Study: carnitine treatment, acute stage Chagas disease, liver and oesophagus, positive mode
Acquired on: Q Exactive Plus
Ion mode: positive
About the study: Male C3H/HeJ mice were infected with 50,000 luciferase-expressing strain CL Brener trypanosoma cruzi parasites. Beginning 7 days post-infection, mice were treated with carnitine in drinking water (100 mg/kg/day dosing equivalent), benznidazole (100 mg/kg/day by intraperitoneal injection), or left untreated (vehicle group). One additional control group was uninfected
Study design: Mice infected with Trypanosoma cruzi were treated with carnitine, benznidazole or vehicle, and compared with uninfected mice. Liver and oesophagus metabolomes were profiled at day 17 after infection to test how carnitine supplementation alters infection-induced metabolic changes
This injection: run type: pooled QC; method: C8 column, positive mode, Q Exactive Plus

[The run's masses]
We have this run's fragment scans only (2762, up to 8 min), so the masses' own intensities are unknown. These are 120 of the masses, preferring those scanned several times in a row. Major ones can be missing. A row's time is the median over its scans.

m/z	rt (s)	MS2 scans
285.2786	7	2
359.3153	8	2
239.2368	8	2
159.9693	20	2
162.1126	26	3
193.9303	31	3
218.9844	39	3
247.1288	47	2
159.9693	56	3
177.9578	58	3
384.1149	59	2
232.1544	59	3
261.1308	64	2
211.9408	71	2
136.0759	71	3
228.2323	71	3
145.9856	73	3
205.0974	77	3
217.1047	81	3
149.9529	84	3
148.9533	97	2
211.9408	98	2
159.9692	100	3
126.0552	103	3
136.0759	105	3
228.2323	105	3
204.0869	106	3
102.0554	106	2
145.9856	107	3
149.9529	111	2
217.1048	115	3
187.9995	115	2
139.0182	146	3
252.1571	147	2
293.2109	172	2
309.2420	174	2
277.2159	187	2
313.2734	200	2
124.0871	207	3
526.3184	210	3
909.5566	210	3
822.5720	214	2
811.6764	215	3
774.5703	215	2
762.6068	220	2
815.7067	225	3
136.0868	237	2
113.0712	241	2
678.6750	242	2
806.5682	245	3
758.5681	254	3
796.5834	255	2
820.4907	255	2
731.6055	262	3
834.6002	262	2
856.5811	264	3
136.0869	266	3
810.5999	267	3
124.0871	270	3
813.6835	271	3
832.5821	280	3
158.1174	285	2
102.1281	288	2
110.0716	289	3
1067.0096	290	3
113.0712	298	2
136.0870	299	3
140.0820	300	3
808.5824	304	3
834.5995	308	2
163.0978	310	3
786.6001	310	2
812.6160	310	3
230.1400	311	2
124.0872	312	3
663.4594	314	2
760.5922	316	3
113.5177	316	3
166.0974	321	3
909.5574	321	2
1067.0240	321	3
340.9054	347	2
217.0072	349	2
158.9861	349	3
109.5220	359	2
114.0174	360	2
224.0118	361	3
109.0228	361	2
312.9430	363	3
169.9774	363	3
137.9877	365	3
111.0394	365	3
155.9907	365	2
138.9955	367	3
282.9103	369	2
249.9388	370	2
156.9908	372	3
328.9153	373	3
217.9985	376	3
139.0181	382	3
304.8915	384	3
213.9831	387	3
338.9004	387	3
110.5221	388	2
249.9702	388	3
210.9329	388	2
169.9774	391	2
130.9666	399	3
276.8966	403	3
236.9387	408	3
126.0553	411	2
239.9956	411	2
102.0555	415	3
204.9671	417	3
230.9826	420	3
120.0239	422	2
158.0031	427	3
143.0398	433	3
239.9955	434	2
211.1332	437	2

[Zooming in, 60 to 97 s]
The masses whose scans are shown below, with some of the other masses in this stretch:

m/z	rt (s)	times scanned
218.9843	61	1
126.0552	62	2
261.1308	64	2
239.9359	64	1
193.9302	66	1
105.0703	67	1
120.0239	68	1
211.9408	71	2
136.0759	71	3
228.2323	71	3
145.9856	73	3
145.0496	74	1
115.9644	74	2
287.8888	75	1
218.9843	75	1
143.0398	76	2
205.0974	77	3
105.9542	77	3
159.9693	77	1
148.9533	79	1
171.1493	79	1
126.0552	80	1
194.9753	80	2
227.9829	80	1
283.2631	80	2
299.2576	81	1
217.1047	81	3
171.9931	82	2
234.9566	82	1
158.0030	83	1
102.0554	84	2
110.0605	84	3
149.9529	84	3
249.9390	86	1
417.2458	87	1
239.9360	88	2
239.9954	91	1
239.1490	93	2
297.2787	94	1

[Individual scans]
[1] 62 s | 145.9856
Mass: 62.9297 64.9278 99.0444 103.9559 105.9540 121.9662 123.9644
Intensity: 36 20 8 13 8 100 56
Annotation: Reads as inorganic or metal-containing ion.

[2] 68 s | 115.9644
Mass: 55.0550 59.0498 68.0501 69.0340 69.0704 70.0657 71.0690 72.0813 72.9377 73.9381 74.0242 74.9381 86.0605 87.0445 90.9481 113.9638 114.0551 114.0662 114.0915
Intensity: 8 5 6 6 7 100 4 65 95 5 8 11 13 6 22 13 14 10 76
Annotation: No formula scored well. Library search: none.

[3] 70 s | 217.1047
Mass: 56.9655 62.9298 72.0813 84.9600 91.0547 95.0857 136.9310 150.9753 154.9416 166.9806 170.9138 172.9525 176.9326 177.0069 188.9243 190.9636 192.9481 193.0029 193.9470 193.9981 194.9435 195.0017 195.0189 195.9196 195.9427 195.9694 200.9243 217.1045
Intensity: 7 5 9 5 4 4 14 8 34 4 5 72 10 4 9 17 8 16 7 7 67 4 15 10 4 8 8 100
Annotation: Reads as inorganic or metal-containing ion. This scan alone may not settle the call.

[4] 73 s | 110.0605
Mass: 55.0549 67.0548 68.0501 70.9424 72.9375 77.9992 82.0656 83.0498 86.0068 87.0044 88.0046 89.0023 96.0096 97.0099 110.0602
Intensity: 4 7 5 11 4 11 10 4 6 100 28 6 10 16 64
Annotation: Composition C6H8NO+; not identified further. Some main peaks are unassigned, so the spectrum may be mixed.

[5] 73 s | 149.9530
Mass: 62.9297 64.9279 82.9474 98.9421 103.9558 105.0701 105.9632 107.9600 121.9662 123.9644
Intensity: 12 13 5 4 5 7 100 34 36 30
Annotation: Losses from the precursor: CO2 to 105.9632. No formula scored well. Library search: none.

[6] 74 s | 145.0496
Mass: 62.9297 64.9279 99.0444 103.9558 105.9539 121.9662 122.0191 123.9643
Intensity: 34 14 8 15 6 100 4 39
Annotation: Composition C6H9O4+; not identified further. Some main peaks are unassigned, so the spectrum may be mixed.

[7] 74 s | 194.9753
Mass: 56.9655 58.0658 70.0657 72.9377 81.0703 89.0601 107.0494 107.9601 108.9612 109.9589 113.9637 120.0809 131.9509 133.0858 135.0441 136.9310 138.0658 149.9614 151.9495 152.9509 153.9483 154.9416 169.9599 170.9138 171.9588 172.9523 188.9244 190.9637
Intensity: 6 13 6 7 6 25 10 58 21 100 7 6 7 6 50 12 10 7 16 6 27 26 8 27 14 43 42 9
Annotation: Reads as inorganic or metal-containing ion.

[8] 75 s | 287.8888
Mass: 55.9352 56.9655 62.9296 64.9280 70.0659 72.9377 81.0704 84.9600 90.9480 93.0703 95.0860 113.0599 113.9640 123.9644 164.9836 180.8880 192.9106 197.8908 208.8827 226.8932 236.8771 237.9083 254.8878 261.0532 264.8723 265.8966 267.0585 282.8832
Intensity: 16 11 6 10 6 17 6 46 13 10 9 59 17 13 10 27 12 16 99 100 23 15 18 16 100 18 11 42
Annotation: Reads as inorganic or metal-containing ion.

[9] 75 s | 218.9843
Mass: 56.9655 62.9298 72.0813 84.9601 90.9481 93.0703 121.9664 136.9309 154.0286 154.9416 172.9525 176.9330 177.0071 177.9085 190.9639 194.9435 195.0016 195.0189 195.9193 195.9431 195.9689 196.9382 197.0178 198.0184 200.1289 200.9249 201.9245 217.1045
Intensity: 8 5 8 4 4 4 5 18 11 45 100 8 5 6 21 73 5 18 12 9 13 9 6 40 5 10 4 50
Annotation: Reads as inorganic or metal-containing ion. This scan alone may not settle the call.

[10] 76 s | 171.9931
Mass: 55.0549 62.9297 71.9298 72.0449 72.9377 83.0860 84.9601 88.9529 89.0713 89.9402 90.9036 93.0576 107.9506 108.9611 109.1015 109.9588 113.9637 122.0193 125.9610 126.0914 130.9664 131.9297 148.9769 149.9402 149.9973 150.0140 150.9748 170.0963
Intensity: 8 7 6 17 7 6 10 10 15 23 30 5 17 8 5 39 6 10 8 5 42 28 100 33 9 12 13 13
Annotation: Reads as inorganic or metal-containing ion.

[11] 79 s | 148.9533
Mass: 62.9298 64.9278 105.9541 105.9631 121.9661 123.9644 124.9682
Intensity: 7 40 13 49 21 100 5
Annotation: Reads as inorganic or metal-containing ion.

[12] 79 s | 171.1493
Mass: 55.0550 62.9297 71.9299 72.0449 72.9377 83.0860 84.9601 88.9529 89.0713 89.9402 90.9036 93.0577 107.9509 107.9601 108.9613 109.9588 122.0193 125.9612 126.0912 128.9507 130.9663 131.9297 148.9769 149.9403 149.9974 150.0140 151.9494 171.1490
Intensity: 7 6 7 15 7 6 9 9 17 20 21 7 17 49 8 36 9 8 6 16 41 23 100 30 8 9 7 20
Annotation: Tentative composition C9H19N2O+. This scan alone may not settle the call. Some main peaks are unassigned, so the spectrum may be mixed.

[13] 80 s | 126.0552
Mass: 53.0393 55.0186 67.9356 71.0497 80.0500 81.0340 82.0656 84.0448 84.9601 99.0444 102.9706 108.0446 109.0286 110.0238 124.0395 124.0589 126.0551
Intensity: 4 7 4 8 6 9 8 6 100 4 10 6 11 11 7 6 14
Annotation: Tentative composition C6H8NO2+. Some main peaks are unassigned, so the spectrum may be mixed.

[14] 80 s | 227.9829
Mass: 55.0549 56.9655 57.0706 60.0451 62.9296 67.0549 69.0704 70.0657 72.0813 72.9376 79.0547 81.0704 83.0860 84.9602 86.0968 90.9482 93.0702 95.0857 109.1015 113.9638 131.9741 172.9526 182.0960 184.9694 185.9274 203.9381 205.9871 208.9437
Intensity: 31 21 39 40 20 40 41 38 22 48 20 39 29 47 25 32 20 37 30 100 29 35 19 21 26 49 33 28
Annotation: Low-mass fragments fit 60.0451 C2H6NO+. No formula scored well. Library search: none.

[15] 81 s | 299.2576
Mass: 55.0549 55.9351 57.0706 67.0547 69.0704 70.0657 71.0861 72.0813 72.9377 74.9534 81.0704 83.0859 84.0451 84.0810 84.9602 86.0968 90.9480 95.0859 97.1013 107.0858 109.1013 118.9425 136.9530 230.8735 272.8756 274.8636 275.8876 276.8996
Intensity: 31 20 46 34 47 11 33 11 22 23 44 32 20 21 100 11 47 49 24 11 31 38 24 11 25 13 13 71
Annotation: Low-mass fragments fit 109.1013 C8H13+, 97.1013 C7H13+, 95.0859 C7H11+, 86.0968 C5H12N+, 84.0810 C5H10N+, 84.0451 C4H6NO+, 83.0859 C6H11+, 81.0704 C6H9+, 72.0813 C4H10N+, 71.0861 C5H11+, 70.0657 C4H8N+, 69.0704 C5H9+, 67.0547 C5H7+, 57.0706 C4H9+, 55.0549 C4H7+. Often a marker: 84.0810 (lysine or pipecolate immonium), 84.0451 (glutamate or glutamine fragment); isomers are possible. No formula scored well. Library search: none.

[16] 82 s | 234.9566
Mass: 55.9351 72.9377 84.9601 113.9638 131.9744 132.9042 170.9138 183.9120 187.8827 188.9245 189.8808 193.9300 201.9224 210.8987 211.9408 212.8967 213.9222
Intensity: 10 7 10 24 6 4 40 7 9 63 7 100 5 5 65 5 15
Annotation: Reads as inorganic or metal-containing ion.

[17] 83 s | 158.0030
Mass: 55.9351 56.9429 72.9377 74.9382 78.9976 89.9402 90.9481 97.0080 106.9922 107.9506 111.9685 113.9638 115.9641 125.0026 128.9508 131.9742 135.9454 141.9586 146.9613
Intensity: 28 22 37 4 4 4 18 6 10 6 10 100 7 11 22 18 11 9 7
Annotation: Reads as inorganic or metal-containing ion.

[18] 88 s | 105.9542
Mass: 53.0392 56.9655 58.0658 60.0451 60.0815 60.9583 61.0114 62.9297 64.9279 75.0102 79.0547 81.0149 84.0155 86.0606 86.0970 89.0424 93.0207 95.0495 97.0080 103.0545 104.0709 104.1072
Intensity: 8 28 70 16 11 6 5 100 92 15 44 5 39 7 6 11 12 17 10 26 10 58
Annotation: No formula scored well. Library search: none.

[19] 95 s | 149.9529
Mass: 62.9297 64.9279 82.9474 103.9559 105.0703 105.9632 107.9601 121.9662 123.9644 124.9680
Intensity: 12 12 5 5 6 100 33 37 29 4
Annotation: Losses from the precursor: CO2 to 105.9632. No formula scored well. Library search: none.

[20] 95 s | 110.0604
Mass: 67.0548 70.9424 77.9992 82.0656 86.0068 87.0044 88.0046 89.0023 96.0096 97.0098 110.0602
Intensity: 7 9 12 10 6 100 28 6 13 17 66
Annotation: Ion C6H8NO+, likely [M+H]+ of C6H7NO; structure open. Some main peaks are unassigned, so the spectrum may be mixed.

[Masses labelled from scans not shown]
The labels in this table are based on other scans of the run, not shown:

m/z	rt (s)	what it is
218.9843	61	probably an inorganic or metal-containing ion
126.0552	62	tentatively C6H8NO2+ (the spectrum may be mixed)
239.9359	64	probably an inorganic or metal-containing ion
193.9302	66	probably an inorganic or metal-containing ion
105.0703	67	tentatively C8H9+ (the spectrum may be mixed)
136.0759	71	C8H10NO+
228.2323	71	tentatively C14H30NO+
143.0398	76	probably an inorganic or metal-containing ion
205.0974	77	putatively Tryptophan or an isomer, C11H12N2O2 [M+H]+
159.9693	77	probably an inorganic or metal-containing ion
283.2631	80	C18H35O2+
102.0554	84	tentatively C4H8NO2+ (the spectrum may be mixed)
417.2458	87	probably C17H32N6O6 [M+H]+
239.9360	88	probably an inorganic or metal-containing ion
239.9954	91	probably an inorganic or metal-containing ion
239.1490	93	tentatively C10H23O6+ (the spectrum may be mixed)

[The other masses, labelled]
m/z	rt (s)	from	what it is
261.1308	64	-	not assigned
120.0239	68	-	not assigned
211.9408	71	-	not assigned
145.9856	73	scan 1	probably an inorganic or metal-containing ion
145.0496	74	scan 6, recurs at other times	probably C6H9O4+ (the spectrum may be mixed) (perhaps background, or a peak's tail)
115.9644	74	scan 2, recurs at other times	not assigned (perhaps background, or a peak's tail)
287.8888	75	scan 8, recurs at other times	probably an inorganic or metal-containing ion (perhaps background, or a peak's tail)
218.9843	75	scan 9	probably an inorganic or metal-containing ion
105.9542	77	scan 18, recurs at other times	not assigned (perhaps background, or a peak's tail)
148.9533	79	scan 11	probably an inorganic or metal-containing ion
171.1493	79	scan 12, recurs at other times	tentatively C9H19N2O+ (the spectrum may be mixed) (perhaps background, or a peak's tail)
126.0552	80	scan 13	tentatively C6H8NO2+ (the spectrum may be mixed)
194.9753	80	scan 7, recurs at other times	probably an inorganic or metal-containing ion (perhaps background, or a peak's tail)
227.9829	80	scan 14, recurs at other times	not assigned (perhaps background, or a peak's tail)
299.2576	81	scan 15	not assigned
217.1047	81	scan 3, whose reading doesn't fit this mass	not assigned
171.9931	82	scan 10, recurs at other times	probably an inorganic or metal-containing ion (perhaps background, or a peak's tail)
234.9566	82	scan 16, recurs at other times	probably an inorganic or metal-containing ion (perhaps background, or a peak's tail)
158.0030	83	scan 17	probably an inorganic or metal-containing ion
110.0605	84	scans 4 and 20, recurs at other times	probably C6H7NO [M+H]+ (the spectrum may be mixed) (perhaps background, or a peak's tail)
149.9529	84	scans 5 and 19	not assigned
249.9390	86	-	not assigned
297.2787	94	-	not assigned